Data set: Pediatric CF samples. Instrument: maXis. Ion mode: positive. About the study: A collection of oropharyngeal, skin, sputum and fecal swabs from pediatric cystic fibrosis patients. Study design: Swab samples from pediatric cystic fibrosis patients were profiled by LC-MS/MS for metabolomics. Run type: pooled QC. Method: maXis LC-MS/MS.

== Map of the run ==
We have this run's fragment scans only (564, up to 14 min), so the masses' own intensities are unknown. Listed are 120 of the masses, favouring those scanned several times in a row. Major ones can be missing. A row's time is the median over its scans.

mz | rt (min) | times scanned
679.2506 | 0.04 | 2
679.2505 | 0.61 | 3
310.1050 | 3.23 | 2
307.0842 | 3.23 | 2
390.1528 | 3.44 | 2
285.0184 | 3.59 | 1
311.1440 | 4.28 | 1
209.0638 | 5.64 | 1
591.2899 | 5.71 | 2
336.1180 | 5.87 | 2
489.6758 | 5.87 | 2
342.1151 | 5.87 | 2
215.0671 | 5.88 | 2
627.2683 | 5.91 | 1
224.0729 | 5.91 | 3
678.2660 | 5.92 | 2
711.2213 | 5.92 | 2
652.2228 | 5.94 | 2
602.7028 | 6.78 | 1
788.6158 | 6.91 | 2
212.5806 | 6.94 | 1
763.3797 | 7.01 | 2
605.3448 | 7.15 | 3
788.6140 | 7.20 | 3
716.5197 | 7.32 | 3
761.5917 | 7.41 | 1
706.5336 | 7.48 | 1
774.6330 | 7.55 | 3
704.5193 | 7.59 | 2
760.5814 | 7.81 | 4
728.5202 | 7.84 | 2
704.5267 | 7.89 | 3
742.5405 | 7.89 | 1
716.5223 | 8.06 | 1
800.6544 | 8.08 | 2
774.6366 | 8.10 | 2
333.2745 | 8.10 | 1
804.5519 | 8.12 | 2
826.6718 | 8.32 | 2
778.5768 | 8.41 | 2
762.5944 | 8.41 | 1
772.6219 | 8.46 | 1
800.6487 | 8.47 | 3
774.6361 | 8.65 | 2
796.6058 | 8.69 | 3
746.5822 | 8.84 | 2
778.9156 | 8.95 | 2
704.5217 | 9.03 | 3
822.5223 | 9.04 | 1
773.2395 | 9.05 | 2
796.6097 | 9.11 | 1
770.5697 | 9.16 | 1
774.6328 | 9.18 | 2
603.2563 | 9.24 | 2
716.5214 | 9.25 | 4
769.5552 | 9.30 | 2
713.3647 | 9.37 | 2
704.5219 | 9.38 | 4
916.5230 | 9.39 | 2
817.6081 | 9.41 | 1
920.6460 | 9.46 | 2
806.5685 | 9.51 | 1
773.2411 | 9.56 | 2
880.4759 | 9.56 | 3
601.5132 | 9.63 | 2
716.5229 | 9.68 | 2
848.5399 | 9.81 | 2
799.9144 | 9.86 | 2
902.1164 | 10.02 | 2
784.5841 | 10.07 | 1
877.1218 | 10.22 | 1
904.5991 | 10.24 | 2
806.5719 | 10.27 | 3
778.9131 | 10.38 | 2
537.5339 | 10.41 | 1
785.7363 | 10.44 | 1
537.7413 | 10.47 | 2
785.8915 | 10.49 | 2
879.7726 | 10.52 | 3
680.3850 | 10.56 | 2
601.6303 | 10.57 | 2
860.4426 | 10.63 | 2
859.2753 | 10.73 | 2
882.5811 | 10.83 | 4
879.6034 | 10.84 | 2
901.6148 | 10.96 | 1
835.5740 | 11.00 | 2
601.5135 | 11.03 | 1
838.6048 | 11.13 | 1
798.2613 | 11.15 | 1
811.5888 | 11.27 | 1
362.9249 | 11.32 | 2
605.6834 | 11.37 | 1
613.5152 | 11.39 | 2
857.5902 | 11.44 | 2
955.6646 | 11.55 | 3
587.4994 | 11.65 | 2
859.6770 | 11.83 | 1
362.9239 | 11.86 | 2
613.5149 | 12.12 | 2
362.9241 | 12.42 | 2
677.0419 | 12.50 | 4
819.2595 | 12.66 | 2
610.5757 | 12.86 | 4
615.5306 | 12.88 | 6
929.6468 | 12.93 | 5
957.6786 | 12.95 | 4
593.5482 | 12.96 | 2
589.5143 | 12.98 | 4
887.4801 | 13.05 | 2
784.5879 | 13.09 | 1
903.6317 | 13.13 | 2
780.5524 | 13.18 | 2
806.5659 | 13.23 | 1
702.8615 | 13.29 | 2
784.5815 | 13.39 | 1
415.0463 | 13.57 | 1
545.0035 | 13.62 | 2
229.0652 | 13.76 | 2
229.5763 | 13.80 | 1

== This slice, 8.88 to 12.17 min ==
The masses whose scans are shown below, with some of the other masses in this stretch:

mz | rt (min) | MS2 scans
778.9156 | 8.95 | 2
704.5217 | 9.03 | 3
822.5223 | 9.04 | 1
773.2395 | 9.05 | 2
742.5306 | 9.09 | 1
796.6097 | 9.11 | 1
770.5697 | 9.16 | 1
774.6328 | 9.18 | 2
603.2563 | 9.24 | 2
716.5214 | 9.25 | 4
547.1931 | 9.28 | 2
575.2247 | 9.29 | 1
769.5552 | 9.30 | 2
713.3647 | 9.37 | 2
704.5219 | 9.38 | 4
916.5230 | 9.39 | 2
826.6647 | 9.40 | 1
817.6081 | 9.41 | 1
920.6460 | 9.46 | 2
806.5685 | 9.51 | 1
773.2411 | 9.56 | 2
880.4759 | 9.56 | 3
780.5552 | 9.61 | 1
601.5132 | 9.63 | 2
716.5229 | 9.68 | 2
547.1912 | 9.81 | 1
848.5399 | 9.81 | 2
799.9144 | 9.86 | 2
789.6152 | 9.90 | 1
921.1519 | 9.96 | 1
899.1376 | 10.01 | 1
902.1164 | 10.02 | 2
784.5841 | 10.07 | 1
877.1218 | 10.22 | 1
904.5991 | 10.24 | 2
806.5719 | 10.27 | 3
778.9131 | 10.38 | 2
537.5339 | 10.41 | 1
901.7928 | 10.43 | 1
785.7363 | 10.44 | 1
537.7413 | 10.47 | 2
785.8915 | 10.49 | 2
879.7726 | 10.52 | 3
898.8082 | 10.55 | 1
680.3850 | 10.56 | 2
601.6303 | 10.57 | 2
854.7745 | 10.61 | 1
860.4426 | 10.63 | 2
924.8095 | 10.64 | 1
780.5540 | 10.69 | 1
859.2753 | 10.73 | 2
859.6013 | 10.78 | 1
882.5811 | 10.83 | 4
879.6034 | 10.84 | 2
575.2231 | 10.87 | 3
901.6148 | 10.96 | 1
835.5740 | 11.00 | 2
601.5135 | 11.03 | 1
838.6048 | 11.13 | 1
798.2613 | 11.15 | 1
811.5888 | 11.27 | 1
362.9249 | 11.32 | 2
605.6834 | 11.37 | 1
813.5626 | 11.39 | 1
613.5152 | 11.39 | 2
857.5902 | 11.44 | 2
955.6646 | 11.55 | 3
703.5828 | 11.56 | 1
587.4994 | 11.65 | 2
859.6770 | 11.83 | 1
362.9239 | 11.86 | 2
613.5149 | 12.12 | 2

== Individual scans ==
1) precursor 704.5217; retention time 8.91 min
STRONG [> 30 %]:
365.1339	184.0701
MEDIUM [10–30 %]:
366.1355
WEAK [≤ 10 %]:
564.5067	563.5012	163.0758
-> Tentative composition C38H75NO8P+.
Peak formulas, by exact mass: 163.0758 C10H11O2+ | 365.1339 C15H26O8P+ | 563.5012 C36H67O4+

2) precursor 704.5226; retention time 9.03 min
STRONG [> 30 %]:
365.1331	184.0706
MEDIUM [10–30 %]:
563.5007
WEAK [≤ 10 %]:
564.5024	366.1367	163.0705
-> Tentative composition C38H75NO8P+. A better scan would help confirm this.

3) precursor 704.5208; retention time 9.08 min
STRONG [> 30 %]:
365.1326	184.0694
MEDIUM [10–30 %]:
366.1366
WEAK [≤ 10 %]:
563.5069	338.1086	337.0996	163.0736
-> Tentative composition C38H75NO8P+.

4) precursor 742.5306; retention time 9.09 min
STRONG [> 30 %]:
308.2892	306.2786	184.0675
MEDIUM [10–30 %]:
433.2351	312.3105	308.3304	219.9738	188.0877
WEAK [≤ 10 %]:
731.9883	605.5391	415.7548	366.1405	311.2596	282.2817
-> Tentative composition C39H78NNaO8P+. This ion alone may not settle the call.

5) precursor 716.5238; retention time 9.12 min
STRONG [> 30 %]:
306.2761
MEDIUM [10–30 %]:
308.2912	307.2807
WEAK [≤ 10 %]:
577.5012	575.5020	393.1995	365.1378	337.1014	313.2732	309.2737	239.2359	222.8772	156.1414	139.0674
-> Composition C39H75NO8P+; not identified further. A better scan would help confirm this. Some main peaks are unassigned, so the spectrum may be mixed.

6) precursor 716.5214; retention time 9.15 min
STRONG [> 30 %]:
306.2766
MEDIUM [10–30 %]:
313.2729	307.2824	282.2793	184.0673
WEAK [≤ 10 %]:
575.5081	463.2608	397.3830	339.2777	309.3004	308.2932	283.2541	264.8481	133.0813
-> Likely formula C39H74NO8P ([M+H]+, ion C39H75NO8P+). Likely class: Glycerophospholipids.
Peak formulas, by exact mass: 282.2793 C18H36NO+ | 306.2766 C20H36NO+ | 308.2932 C20H38NO+ | 313.2729 C19H37O3+ | 397.3830 C29H49+
Ranked candidates for C39H74NO8P [M+H]+: LNAPE 16:0/N-18:2, CCCCCC=CCC=CCCCCCCCC(=O)NCCOP(=O)(O)OCC(O)COC(=O)CCCCCCCCCCCCCCC (14%) | CCCCCC=CCC=CCCCCCCCC(=O)NCCOP(=O)(O)OCC(COCCCCCCCCCCCCCC)OC(C)=O (6%) | CCCCCC=CCC=CCCCCCCCC(=O)NCCOP(=O)(O)OCC(COCCCCCCCCCCC(C)C)OC(=O)CC (5%) | none of these (75%)

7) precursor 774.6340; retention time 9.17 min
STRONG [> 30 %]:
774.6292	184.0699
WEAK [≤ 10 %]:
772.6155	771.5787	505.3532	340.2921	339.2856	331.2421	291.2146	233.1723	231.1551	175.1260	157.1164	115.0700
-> Tentative composition C44H89NO7P+.

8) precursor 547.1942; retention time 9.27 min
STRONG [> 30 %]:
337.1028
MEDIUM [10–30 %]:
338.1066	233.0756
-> Candidate ion formulas, none certain: C23H35N2O11S+, score 0.28. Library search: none.

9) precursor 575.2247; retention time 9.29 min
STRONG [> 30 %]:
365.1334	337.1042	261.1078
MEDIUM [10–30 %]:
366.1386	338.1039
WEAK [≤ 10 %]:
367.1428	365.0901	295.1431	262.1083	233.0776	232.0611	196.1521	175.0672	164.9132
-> Likely formula C31H36O9 ([M+Na]+, ion C31H36NaO9+).
Peak formulas, by exact mass: 261.1078 C13H18NaO4+ | 365.1334 C20H22NaO5+

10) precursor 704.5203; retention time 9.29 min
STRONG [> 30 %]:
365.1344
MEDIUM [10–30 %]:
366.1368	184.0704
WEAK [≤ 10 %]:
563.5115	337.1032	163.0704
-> Tentative composition C38H75NO8P+.
Peak formulas, by exact mass: 365.1344 C15H26O8P+

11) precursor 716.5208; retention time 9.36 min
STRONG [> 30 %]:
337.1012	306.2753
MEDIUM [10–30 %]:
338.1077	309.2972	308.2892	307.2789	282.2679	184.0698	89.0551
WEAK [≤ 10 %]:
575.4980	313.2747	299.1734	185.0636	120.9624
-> Composition C39H75NO8P+; not identified further. A better scan would help confirm this.

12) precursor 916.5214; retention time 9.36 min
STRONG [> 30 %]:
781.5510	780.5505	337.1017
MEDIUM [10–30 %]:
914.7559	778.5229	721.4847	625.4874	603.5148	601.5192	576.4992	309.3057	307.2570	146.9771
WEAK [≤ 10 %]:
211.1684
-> No confident formula. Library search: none.

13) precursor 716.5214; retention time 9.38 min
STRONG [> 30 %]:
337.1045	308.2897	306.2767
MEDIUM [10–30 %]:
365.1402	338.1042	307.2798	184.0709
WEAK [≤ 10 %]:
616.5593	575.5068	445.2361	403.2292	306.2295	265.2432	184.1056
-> Composition C39H75NO8P+; not identified further. Likely class: Glycerophospholipids.
Peak formulas, by exact mass: 306.2767 C20H36NO+

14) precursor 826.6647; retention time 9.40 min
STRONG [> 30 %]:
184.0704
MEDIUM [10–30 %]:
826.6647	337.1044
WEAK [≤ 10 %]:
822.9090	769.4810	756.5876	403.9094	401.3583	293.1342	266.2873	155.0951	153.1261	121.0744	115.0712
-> Tentative composition C48H93NO7P+.

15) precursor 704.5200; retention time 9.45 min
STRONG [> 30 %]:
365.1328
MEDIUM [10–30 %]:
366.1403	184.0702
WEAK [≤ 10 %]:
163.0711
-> Tentative composition C38H75NO8P+.

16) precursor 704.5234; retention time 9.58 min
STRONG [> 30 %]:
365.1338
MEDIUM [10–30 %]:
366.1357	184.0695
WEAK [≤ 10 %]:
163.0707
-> Tentative composition C38H75NO8P+. Likely class: Glycerophospholipids.
Peak formulas, by exact mass: 365.1338 C15H26O8P+

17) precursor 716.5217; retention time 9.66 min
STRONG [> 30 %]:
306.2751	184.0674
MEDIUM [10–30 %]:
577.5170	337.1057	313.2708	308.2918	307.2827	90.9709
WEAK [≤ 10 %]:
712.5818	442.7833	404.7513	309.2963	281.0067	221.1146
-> Composition C39H75NO8P+; not identified further. Some main peaks are unassigned, so the spectrum may be mixed.

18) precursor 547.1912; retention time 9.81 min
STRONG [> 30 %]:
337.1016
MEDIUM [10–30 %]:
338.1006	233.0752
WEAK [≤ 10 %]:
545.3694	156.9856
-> Candidate ion formulas, none certain: C26H31N2O11+, score 0.13. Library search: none.

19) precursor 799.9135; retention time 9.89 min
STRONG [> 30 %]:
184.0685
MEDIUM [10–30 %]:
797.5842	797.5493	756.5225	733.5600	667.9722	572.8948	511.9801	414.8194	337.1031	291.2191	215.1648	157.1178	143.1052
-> No confident formula. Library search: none.

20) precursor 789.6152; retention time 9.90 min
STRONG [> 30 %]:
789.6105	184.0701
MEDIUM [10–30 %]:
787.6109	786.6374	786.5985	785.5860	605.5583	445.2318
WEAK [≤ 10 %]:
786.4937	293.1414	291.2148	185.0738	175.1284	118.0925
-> Tentative composition C44H87NO8P+. The selected precursor is its M+1 isotope peak.

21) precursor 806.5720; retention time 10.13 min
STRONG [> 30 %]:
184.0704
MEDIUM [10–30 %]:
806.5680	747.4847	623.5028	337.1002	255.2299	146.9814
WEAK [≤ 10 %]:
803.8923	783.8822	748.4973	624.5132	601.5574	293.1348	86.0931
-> Tentative composition C46H81NO8P+. A better scan would help confirm this.

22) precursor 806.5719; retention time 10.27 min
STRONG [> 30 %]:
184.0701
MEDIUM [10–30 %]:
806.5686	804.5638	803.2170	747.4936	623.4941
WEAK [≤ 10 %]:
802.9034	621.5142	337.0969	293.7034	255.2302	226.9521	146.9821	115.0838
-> Tentative composition C46H81NO8P+. A better scan would help confirm this.

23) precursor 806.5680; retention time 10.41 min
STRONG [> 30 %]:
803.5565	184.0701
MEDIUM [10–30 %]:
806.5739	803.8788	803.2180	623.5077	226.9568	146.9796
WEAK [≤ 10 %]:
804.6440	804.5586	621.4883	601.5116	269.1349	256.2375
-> Tentative composition C46H81NO8P+.

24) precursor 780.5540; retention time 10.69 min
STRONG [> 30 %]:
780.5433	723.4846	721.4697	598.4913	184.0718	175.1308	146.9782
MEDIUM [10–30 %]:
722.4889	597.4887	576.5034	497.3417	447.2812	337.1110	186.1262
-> Tentatively the lipid PC 36:4;O (C44H80NO9P, [M+H-H2O]+).
Peak formulas, by exact mass: 184.0718 C5H15NO4P+ | 598.4913 C35H69NO4P+ | 722.4889 C41H71O8P+• | 723.4846 C40H70NO8P+• | 780.5433 precursor

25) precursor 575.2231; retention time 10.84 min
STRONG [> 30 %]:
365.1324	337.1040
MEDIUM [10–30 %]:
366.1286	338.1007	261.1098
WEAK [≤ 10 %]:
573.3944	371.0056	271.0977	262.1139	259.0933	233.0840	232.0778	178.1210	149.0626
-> Likely formula C31H36O9 ([M+Na]+, ion C31H36NaO9+). A better scan would help confirm this.
Peak formulas, by exact mass: 259.0933 C13H16NaO4+ | 261.1098 C13H18NaO4+

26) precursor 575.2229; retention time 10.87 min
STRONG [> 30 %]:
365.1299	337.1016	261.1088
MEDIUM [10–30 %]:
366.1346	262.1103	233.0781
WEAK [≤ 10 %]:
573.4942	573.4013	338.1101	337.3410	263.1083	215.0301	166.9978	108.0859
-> Candidate ion formulas, none certain: C29H39N2O6S2+, score 0.08. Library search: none.

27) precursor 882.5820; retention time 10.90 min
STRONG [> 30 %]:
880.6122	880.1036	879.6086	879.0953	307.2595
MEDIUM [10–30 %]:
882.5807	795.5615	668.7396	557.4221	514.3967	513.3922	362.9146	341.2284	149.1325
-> By mass alone: 149.1325 C11H17+. No confident formula. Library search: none.

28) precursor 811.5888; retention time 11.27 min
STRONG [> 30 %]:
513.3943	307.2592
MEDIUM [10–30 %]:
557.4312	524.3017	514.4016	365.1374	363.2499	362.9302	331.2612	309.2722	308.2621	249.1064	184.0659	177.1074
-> No confident formula. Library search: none.

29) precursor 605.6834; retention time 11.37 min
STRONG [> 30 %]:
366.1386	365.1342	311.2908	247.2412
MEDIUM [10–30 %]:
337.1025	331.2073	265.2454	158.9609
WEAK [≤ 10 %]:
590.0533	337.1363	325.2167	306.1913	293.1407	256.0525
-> No confident formula. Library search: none.

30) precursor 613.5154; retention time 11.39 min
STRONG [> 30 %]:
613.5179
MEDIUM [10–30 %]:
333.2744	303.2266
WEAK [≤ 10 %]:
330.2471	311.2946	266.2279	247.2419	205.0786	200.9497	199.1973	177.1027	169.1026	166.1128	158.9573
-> Tentative composition C38H70NaO4+. A better scan would help confirm this.

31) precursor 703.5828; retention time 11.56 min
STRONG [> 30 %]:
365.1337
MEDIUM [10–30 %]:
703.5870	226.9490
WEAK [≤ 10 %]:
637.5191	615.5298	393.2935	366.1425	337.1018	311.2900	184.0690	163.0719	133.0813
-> Tentative composition C42H80NaO6+. This ion alone may not settle the call.

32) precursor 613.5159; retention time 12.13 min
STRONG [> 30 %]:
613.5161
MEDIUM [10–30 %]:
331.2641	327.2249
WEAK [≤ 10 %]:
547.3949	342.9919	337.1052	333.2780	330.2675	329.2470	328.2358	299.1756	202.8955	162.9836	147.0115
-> Tentative composition C38H70NaO4+. A better scan would help confirm this.

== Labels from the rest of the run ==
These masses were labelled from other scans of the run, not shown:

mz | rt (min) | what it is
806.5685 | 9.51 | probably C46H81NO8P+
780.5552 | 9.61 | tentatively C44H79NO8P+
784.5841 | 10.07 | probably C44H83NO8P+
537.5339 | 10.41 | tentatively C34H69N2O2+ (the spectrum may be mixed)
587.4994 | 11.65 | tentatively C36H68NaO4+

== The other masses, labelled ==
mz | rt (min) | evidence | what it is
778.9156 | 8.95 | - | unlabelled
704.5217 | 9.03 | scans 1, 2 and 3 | tentatively C38H75NO8P+
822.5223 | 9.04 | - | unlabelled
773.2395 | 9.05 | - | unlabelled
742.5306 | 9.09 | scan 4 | tentatively C39H78NNaO8P+
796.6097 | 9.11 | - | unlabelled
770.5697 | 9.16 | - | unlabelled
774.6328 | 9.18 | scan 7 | tentatively C44H89NO7P+
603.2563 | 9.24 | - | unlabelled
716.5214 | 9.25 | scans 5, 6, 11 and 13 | probably C39H74NO8P [M+H]+
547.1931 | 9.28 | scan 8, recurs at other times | unlabelled (perhaps background, or a peak's tail)
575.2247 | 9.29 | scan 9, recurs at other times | probably C31H36O9 [M+Na]+ (perhaps background, or a peak's tail)
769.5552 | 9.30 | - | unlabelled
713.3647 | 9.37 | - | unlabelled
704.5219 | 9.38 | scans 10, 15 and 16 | tentatively C38H75NO8P+
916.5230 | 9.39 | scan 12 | unlabelled
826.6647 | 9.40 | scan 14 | tentatively C48H93NO7P+
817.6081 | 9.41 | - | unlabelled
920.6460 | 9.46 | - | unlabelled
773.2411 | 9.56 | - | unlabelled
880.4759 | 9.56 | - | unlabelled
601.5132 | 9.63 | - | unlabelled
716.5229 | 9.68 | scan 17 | probably C39H75NO8P+ (the spectrum may be mixed)
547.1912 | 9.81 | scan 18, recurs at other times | unlabelled (perhaps background, or a peak's tail)
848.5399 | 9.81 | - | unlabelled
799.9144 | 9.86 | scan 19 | unlabelled
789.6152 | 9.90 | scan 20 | perhaps an isotope peak of C44H87NO8P+
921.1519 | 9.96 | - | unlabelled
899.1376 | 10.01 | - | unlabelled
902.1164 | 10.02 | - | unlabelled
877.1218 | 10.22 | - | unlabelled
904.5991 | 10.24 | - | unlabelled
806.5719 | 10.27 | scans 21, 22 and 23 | tentatively C46H81NO8P+
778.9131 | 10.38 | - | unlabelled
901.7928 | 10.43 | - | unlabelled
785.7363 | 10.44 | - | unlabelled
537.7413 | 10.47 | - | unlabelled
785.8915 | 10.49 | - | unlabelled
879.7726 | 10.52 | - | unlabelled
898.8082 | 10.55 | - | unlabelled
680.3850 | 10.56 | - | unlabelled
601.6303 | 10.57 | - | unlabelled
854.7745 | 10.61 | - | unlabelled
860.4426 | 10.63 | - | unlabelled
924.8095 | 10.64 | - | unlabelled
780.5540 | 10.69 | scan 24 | tentatively PC 36:4;O, C44H80NO9P [M+H-H2O]+
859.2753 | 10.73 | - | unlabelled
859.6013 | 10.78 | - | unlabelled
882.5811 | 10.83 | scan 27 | unlabelled
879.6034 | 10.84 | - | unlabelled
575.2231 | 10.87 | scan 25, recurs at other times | probably C31H36O9 [M+Na]+ (perhaps background, or a peak's tail)
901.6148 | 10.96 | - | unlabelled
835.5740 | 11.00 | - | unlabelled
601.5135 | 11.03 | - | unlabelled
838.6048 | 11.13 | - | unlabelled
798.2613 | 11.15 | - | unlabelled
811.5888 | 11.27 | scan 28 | unlabelled
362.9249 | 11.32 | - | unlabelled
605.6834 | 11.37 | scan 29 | unlabelled
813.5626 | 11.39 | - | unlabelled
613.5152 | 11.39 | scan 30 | tentatively C38H70NaO4+
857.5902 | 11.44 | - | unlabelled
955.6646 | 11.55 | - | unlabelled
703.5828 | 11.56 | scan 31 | tentatively C42H80NaO6+
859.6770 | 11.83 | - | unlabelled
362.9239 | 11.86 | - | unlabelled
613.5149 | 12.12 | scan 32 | tentatively C38H70NaO4+